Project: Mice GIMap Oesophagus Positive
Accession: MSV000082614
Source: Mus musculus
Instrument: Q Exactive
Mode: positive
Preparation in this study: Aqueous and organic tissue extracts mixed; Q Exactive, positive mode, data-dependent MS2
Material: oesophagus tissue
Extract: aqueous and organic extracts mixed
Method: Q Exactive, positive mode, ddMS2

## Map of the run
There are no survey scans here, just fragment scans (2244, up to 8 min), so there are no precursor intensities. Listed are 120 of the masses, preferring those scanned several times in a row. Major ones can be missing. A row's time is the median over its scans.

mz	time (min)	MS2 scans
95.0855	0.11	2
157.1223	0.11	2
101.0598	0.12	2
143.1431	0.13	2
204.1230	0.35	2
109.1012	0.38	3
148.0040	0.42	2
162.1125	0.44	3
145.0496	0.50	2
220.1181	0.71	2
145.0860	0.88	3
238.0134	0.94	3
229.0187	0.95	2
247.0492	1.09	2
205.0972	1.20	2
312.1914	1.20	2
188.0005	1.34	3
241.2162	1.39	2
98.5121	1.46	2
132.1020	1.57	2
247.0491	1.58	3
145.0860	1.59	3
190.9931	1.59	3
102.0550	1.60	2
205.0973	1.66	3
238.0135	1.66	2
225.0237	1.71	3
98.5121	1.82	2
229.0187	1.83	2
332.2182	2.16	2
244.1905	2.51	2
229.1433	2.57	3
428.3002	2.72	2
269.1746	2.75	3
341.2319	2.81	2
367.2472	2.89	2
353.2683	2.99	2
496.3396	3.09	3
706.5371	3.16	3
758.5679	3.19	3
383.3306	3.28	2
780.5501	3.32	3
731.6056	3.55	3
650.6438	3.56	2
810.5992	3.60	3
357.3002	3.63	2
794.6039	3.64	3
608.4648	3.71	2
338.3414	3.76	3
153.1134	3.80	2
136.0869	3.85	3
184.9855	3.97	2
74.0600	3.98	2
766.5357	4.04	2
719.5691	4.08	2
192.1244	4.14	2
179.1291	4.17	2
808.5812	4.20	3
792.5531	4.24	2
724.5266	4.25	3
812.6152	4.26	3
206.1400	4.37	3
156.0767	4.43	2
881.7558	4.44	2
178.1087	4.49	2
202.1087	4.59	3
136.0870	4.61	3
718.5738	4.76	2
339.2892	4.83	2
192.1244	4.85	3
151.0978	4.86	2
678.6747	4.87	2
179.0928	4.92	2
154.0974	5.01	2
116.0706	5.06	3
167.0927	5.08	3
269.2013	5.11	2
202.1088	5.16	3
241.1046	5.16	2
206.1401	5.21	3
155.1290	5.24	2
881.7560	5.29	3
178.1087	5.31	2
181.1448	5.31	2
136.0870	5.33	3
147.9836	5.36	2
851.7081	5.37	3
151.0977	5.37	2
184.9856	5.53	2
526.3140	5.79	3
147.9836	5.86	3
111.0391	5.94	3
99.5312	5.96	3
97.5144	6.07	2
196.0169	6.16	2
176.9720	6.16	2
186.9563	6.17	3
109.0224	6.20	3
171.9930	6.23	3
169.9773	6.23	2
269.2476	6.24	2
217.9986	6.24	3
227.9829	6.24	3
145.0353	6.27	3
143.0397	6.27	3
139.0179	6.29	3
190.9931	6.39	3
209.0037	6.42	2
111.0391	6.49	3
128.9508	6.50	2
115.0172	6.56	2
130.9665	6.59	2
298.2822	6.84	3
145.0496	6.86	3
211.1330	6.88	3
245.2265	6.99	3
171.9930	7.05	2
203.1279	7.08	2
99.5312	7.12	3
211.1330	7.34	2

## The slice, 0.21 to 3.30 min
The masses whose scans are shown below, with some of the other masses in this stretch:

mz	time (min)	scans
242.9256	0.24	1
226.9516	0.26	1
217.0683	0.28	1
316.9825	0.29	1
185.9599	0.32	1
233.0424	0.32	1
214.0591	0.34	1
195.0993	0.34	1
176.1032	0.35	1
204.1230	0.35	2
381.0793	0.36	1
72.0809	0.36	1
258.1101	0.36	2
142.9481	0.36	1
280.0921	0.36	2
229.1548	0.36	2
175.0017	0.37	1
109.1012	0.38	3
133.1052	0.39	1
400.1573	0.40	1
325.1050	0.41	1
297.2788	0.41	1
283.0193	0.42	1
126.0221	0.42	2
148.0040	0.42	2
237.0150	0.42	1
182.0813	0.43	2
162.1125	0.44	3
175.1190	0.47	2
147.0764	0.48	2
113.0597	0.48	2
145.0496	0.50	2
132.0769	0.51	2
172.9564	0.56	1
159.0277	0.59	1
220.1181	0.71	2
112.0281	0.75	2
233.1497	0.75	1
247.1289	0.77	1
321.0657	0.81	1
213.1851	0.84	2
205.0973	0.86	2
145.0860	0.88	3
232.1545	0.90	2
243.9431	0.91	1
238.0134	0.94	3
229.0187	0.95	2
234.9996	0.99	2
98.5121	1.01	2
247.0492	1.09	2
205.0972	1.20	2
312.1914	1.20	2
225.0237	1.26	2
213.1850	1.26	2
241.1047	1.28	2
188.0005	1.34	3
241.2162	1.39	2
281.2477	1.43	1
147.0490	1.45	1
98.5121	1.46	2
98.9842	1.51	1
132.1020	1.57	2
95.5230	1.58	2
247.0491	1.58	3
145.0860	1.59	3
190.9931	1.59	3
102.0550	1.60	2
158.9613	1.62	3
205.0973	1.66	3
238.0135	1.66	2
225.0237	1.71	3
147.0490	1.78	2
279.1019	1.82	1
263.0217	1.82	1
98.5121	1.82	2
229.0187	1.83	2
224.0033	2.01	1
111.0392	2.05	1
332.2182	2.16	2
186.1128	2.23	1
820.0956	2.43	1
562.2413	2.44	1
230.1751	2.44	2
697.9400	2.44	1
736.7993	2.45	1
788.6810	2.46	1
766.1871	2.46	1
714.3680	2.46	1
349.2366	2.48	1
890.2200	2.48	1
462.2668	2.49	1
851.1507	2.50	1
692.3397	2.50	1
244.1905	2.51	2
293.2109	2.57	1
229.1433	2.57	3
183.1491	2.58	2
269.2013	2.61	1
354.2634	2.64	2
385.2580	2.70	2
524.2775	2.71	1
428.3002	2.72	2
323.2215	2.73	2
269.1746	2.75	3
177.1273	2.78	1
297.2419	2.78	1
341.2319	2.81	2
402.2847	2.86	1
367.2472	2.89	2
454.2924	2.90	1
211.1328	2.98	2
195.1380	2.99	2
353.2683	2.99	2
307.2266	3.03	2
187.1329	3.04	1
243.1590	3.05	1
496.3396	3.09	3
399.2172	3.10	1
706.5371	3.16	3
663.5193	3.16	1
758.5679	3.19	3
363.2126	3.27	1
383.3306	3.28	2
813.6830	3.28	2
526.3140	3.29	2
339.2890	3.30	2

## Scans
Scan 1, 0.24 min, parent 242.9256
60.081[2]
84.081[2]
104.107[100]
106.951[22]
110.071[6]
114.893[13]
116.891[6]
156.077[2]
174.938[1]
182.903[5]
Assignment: Reads as inorganic or metal-containing ion. (p = 0.80)

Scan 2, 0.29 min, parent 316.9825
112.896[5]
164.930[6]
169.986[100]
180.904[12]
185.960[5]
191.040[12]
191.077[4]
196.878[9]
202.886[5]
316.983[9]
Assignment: Reads as inorganic or metal-containing ion. (p = 0.80)

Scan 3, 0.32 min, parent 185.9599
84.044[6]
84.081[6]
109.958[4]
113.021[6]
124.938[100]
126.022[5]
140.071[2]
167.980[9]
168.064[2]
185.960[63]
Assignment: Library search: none. No formula scored well.

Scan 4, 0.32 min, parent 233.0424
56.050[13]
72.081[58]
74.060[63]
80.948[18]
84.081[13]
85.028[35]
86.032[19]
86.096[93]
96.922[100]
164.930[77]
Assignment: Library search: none. No formula scored well. Low-mass fragments fit 85.028 C4H5O2+, 84.081 C5H10N+, 74.060 C3H8NO+, 72.081 C4H10N+, 56.050 C3H6N+.

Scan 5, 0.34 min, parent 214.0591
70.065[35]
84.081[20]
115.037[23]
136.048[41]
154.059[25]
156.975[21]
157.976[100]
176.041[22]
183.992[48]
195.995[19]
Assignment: Ion formula C6H13KN3O3+; adduct and structure open. Another ion of the same compound would help confirm this.

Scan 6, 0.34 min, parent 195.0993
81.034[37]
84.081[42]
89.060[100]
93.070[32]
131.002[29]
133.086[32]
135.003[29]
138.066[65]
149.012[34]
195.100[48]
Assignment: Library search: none. No formula scored well. Low-mass fragments fit 138.066 C6H8N3O+, 133.086 C6H13O3+, 89.060 C4H9O2+, 84.081 C5H10N+. Possible markers: 133.086 (polyethylene glycol unit), 89.060 (polyethylene glycol unit), 84.081 (lysine or pipecolate immonium).

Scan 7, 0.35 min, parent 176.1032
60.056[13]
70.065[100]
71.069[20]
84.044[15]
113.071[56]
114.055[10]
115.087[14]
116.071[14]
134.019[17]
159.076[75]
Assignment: Formula C6H13N3O3, ion [M+H]+. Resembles Citrulline (NC(=O)NCCCC(N)C(=O)O) but not peak for peak; possibly an isomer.

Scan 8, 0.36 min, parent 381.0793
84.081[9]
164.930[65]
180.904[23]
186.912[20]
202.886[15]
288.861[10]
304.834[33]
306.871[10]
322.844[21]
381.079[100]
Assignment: Reads as inorganic or metal-containing ion. (p = 0.80)

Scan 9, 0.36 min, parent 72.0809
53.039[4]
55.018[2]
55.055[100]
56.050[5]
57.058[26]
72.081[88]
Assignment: Ion formula C4H10N+; adduct and structure open. (p = 1.00)

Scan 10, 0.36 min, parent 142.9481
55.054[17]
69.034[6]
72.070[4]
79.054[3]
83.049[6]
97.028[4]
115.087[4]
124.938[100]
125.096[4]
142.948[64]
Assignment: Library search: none. No formula scored well. Losses from the precursor: H2O to 124.938.

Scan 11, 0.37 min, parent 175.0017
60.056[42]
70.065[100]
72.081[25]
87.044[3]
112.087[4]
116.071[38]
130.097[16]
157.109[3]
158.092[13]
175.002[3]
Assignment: Tentative composition C5H4KN4O+. Another ion of the same compound would help confirm this. Some main peaks are unassigned, so the spectrum may be mixed.

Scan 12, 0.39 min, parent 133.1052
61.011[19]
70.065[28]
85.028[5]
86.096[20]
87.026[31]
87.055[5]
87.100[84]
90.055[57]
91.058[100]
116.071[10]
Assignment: Ion formula C6H14NO2+; adduct and structure open. The selected precursor is its M+1 isotope peak.

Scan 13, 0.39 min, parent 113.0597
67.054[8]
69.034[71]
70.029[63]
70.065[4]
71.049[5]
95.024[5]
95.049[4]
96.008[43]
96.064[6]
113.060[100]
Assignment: Ion C6H9O2+, likely [M+H]+ of C6H8O2; structure open.

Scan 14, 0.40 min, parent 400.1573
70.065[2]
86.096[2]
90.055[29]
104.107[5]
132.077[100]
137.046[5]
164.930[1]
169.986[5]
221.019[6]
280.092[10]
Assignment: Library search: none. No formula scored well. Low-mass fragments fit 104.107 C5H14NO+, 90.055 C3H8NO2+.

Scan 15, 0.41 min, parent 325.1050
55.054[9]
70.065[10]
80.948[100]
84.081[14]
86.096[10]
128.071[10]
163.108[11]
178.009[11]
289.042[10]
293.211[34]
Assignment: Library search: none. No formula scored well. Low-mass fragments fit 163.108 C6H15N2O3+, 128.071 C6H10NO2+, 86.096 C5H12N+, 84.081 C5H10N+, 70.065 C4H8N+.

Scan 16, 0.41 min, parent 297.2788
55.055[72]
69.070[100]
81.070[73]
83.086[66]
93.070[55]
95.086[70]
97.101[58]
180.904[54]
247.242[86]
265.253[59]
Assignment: A weak lead: FA 18:1 methyl ester, C19H36O2, [M+H]+. (p = 0.63)

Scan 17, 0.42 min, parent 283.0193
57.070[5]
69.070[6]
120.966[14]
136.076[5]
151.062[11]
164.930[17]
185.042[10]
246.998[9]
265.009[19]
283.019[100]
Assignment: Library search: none. No formula scored well. Losses from the precursor: H2O to 265.009, 2 H2O to 246.998, H3PO4 to 185.042, C6H10O5 to 120.966. Low-mass fragments fit 69.070 C5H9+, 57.070 C4H9+.

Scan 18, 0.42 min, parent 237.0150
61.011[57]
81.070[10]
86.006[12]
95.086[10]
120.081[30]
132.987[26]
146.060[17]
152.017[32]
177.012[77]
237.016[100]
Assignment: Ion C10H9N2OS2+, likely [M+H]+ of C10H8N2OS2; structure open. (p = 0.90).
Chance of each structure for C10H8N2OS2 [M+H]+:
  2-(4,5-dihydro-1,3-thiazol-2-yl)-1,3-benzothiazol-6-ol, Oc1ccc2nc(C3=NCCS3)sc2c1 0.39
  2-(4,5-dihydro-1,3-thiazol-2-yl)-1,2-benzothiazol-3-one, O=c1c2ccccc2sn1C1=NCCS1 0.07
  2-(4,5-dihydro-1,3-thiazol-2-yl)-1,3-benzothiazol-4-ol, Oc1cccc2sc(C3=NCCS3)nc12 0.04
  none of these 0.50

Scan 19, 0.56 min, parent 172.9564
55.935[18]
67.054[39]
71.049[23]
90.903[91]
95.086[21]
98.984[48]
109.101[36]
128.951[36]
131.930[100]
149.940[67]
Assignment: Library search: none. No formula scored well.

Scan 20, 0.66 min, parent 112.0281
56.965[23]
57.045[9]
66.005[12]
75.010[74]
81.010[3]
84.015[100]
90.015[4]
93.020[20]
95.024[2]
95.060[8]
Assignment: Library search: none. No formula scored well.

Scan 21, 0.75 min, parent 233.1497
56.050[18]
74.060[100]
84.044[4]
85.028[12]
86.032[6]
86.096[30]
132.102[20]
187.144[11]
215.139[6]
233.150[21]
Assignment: Ion C10H21N2O4+, likely [M+H]+ of C10H20N2O4; structure open. (p = 0.98) Class: Carboxylic acids and derivatives.

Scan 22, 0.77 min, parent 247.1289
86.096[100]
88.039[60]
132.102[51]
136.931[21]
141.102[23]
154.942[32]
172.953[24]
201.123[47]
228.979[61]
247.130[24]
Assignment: [M+H]+ of C10H18N2O5; a weak lead is aspartylleucine, CC(C)CC(NC(=O)C(N)CC(=O)O)C(=O)O or something close to it. (p = 0.60)

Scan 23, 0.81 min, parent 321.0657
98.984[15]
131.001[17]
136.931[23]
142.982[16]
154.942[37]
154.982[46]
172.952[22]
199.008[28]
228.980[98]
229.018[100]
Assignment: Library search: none. No formula scored well.

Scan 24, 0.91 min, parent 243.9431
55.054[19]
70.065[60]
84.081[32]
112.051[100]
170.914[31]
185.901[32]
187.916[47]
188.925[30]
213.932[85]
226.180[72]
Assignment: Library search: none. No formula scored well. Losses from the precursor: CH2O to 213.932.

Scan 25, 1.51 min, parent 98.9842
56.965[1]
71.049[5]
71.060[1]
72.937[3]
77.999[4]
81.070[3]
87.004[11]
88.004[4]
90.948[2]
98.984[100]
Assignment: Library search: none. No formula scored well.

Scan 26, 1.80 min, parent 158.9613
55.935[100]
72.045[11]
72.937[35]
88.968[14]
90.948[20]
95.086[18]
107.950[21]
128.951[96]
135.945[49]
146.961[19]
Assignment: Reads as salt cluster ion. (p = 0.80)

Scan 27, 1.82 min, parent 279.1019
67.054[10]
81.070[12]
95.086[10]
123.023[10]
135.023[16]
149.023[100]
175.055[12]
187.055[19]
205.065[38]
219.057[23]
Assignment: Tentative composition C10H19N2O5S+. This spectrum alone may not be enough to confirm it. (p = 0.67).
Chance of each structure for C10H18N2O5S [M+H]+:
  gamma-Glutamylmethionine, CSCCC(NC(=O)CCC(N)C(=O)O)C(=O)O 0.18
  none of these 0.82

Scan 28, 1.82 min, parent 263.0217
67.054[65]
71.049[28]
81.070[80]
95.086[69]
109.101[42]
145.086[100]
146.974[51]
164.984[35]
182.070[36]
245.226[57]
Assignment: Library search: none. No formula scored well. Low-mass fragments fit 95.086 C7H11+, 81.070 C6H9+, 71.049 C4H7O+, 67.054 C5H7+.

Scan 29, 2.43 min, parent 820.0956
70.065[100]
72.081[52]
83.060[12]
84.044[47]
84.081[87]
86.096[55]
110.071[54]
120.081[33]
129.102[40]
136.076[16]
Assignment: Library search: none. No formula scored well. Low-mass fragments fit 110.071 C5H8N3+, 86.096 C5H12N+, 84.081 C5H10N+, 72.081 C4H10N+, 70.065 C4H8N+. Possible markers: 110.071 (histidine immonium), 86.096 (leucine or isoleucine immonium), 84.081 (lysine or pipecolate immonium).

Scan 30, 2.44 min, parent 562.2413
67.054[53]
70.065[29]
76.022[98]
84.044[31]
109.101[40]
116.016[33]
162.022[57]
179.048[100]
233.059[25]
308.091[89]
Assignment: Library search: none. No formula scored well. Low-mass fragments fit 109.101 C8H13+, 84.044 C4H6NO+, 70.065 C4H8N+, 67.054 C5H7+. Possible markers: 84.044 (glutamate or glutamine fragment), 70.065 (proline immonium).

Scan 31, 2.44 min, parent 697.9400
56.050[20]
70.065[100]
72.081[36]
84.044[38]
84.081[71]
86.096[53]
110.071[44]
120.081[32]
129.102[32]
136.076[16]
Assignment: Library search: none. No formula scored well. Low-mass fragments fit 110.071 C5H8N3+, 86.096 C5H12N+, 84.081 C5H10N+, 84.044 C4H6NO+, 70.065 C4H8N+. Possible markers: 110.071 (histidine immonium), 86.096 (leucine or isoleucine immonium), 84.081 (lysine or pipecolate immonium).

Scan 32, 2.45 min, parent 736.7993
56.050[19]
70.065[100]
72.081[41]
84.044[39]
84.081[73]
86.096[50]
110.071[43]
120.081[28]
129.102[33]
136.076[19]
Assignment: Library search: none. Tentative formulas, best first: C48H102N3O+, score 0.09. Low-mass fragments fit 110.071 C5H8N3+, 86.096 C5H12N+, 84.081 C5H10N+, 72.081 C4H10N+, 70.065 C4H8N+. Possible markers: 110.071 (histidine immonium), 86.096 (leucine or isoleucine immonium), 84.081 (lysine or pipecolate immonium).

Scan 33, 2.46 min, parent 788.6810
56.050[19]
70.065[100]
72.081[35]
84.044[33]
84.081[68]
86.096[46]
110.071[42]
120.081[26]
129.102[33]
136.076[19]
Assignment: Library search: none. No formula scored well. Low-mass fragments fit 110.071 C5H8N3+, 86.096 C5H12N+, 84.081 C5H10N+, 72.081 C4H10N+, 70.065 C4H8N+. Possible markers: 110.071 (histidine immonium), 86.096 (leucine or isoleucine immonium), 84.081 (lysine or pipecolate immonium).

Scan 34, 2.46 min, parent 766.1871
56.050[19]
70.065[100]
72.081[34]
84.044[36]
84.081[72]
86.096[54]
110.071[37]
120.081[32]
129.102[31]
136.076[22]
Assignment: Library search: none. No formula scored well. Low-mass fragments fit 110.071 C5H8N3+, 86.096 C5H12N+, 84.081 C5H10N+, 84.044 C4H6NO+, 70.065 C4H8N+. Possible markers: 110.071 (histidine immonium), 86.096 (leucine or isoleucine immonium), 84.081 (lysine or pipecolate immonium).

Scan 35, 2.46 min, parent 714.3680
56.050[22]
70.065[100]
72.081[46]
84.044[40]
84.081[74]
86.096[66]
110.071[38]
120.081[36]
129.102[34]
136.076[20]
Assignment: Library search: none. No formula scored well. Low-mass fragments fit 86.096 C5H12N+, 84.081 C5H10N+, 84.044 C4H6NO+, 72.081 C4H10N+, 70.065 C4H8N+. Possible markers: 86.096 (leucine or isoleucine immonium), 84.081 (lysine or pipecolate immonium), 84.044 (glutamate or glutamine fragment).

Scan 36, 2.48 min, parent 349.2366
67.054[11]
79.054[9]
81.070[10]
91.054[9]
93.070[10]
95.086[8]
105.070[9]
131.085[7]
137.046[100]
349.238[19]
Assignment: Tentative composition C21H33O4+. Some main peaks are unassigned, so the spectrum may be mixed.

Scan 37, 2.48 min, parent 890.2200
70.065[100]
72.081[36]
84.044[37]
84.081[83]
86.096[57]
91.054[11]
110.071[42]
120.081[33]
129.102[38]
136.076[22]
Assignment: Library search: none. No formula scored well. Low-mass fragments fit 129.102 C6H13N2O+, 110.071 C5H8N3+, 86.096 C5H12N+, 84.081 C5H10N+, 70.065 C4H8N+. Possible markers: 110.071 (histidine immonium), 86.096 (leucine or isoleucine immonium), 84.081 (lysine or pipecolate immonium).

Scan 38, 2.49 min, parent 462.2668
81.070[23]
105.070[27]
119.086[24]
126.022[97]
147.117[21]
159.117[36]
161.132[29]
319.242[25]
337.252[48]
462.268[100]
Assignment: Tentative composition C26H40NO4S+. (p = 0.64)

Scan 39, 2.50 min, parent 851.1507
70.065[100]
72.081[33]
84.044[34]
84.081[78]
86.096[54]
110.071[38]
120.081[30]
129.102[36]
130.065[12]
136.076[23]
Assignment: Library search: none. No formula scored well. Low-mass fragments fit 129.102 C6H13N2O+, 110.071 C5H8N3+, 86.096 C5H12N+, 84.081 C5H10N+, 70.065 C4H8N+. Possible markers: 110.071 (histidine immonium), 86.096 (leucine or isoleucine immonium), 84.081 (lysine or pipecolate immonium).

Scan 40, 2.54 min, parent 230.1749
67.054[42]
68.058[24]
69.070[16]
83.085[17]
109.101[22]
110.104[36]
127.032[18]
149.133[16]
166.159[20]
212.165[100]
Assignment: Ion C12H24NO3+, likely [M+H]+ of C12H23NO3; structure open. (p = 0.74)

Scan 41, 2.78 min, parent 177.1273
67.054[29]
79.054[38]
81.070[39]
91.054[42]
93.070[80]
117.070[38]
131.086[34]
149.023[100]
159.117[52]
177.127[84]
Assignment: Ion formula C12H17O+; adduct and structure open. (p = 1.00)

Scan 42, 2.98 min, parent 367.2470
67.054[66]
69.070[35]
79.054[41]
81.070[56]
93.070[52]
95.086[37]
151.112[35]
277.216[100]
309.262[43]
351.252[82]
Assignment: Ion formula C21H35O5+; adduct and structure open. A better scan would help confirm this. (p = 0.91)

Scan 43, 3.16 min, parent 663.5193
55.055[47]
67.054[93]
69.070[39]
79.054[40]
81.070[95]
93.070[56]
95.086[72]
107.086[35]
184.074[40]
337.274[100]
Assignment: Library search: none. No formula scored well. Low-mass fragments fit 95.086 C7H11+, 93.070 C7H9+, 81.070 C6H9+, 67.054 C5H7+, 55.055 C4H7+.

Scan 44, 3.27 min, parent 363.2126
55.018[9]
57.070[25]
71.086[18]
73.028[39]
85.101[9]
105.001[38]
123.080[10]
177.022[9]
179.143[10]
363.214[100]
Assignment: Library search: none. Tentative formulas, best first: C17H35N2O2S2+, score 0.25. Low-mass fragments fit 123.080 C8H11O+, 85.101 C6H13+, 73.028 C3H5O2+, 71.086 C5H11+, 57.070 C4H9+.

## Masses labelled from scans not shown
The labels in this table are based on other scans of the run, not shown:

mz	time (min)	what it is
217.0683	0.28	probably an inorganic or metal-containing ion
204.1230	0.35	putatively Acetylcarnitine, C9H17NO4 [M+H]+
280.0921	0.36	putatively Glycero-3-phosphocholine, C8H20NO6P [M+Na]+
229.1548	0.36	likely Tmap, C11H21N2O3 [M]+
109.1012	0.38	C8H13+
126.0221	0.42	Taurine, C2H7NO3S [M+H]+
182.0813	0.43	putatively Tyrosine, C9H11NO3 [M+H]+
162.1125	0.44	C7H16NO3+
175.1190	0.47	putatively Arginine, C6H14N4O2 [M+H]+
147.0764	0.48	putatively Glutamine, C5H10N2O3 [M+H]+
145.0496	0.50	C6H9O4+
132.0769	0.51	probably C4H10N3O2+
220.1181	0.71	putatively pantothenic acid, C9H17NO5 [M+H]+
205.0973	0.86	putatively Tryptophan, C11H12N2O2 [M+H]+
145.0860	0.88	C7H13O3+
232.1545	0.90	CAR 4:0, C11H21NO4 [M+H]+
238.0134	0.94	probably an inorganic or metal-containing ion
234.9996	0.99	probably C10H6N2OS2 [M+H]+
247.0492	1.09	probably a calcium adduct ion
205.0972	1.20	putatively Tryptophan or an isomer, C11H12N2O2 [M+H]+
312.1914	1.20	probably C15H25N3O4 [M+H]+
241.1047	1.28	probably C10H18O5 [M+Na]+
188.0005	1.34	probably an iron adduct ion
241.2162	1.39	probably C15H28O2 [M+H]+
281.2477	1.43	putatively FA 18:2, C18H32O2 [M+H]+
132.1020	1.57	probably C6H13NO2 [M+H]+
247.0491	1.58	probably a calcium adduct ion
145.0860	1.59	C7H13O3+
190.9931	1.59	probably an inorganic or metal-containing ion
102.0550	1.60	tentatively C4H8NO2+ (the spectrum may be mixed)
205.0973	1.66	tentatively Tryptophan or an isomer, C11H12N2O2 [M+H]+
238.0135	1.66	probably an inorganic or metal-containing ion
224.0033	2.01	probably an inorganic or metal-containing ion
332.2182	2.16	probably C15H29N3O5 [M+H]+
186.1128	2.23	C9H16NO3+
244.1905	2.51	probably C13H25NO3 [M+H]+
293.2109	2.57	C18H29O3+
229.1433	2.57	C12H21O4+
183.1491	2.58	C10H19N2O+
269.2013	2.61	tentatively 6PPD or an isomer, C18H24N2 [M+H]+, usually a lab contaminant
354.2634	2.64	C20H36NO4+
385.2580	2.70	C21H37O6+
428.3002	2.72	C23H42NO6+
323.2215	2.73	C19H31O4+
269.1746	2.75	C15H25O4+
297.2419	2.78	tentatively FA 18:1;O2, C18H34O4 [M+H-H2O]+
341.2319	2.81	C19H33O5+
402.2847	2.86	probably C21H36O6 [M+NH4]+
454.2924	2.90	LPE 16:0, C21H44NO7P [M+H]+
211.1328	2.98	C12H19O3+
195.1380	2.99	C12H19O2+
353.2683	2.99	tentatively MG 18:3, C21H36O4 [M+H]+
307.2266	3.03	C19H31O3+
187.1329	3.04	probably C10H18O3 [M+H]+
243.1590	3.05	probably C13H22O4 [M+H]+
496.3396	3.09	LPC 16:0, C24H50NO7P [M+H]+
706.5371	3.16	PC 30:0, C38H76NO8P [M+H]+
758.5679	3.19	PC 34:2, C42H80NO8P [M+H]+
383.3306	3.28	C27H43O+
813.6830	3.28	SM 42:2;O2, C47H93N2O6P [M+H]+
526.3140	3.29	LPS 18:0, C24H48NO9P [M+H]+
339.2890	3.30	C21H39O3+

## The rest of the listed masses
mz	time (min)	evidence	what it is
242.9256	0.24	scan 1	probably an inorganic or metal-containing ion
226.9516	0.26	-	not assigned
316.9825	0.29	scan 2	probably an inorganic or metal-containing ion
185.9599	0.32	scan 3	not assigned
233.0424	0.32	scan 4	not assigned
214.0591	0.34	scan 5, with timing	probably [M+K]+ of the molecule that gives 176.1032 (tentatively Citrulline or an isomer)
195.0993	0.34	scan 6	not assigned
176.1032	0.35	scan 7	tentatively Citrulline or an isomer, C6H13N3O3 [M+H]+
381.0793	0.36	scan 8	probably an inorganic or metal-containing ion
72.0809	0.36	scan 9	C4H10N+
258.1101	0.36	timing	probably [M+H]+ of the molecule that gives 280.0921 (putatively Glycero-3-phosphocholine)
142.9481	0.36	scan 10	not assigned
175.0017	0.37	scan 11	tentatively C5H4KN4O+ (the spectrum may be mixed)
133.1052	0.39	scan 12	perhaps an isotope peak of C6H14NO2+
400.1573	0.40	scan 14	not assigned
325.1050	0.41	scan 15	not assigned
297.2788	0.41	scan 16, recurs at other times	tentatively FA 18:1 methyl ester, C19H36O2 [M+H]+ (perhaps background, or a peak's tail)
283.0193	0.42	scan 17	not assigned
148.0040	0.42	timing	probably [M+Na]+ of the molecule that gives 126.0221 (Taurine)
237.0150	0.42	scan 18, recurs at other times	probably C10H8N2OS2 [M+H]+ (perhaps background, or a peak's tail)
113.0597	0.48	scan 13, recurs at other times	probably C6H8O2 [M+H]+ (perhaps background, or a peak's tail)
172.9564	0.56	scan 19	not assigned
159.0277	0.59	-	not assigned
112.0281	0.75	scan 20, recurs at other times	not assigned (perhaps background, or a peak's tail)
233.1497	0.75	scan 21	probably C10H20N2O4 [M+H]+
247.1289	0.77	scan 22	tentatively aspartylleucine or an isomer, C10H18N2O5 [M+H]+
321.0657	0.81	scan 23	not assigned
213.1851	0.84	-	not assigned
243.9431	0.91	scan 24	not assigned
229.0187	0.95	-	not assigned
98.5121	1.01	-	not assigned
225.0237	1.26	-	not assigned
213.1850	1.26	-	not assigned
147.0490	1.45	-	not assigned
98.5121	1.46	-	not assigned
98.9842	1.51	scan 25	not assigned
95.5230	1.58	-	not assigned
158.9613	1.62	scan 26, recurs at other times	probably a salt cluster ion (perhaps background, or a peak's tail)
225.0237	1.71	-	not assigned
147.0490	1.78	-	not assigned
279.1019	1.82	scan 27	tentatively C10H19N2O5S+
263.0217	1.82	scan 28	not assigned
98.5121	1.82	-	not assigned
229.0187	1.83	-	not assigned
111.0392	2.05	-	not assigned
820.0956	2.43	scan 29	not assigned
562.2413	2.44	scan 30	not assigned
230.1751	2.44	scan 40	probably C12H23NO3 [M+H]+
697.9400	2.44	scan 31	not assigned
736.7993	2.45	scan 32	not assigned
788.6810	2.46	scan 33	not assigned
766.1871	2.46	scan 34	not assigned
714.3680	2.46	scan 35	not assigned
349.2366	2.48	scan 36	tentatively C21H33O4+ (the spectrum may be mixed)
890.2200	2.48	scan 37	not assigned
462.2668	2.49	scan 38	tentatively C26H40NO4S+
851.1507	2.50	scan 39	not assigned
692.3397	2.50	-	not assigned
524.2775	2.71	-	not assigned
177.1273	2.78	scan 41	C12H17O+
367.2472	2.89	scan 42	probably C21H35O5+
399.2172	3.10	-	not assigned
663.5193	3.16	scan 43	not assigned
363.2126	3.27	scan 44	not assigned

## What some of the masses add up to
- At 0.35 min, 2 masses probably come from one molecule, tentatively Citrulline or an isomer (C6H13N3O3): 176.1032 [M+H]+ and 214.0591 [M+K]+.
- At 0.36 min, 2 masses probably come from one molecule, putatively Glycero-3-phosphocholine (C8H20NO6P): 280.0921 [M+Na]+ and 258.1101 [M+H]+.
- At 0.42 min, 2 masses probably come from one molecule, Taurine (C2H7NO3S): 126.0221 [M+H]+ and 148.0040 [M+Na]+.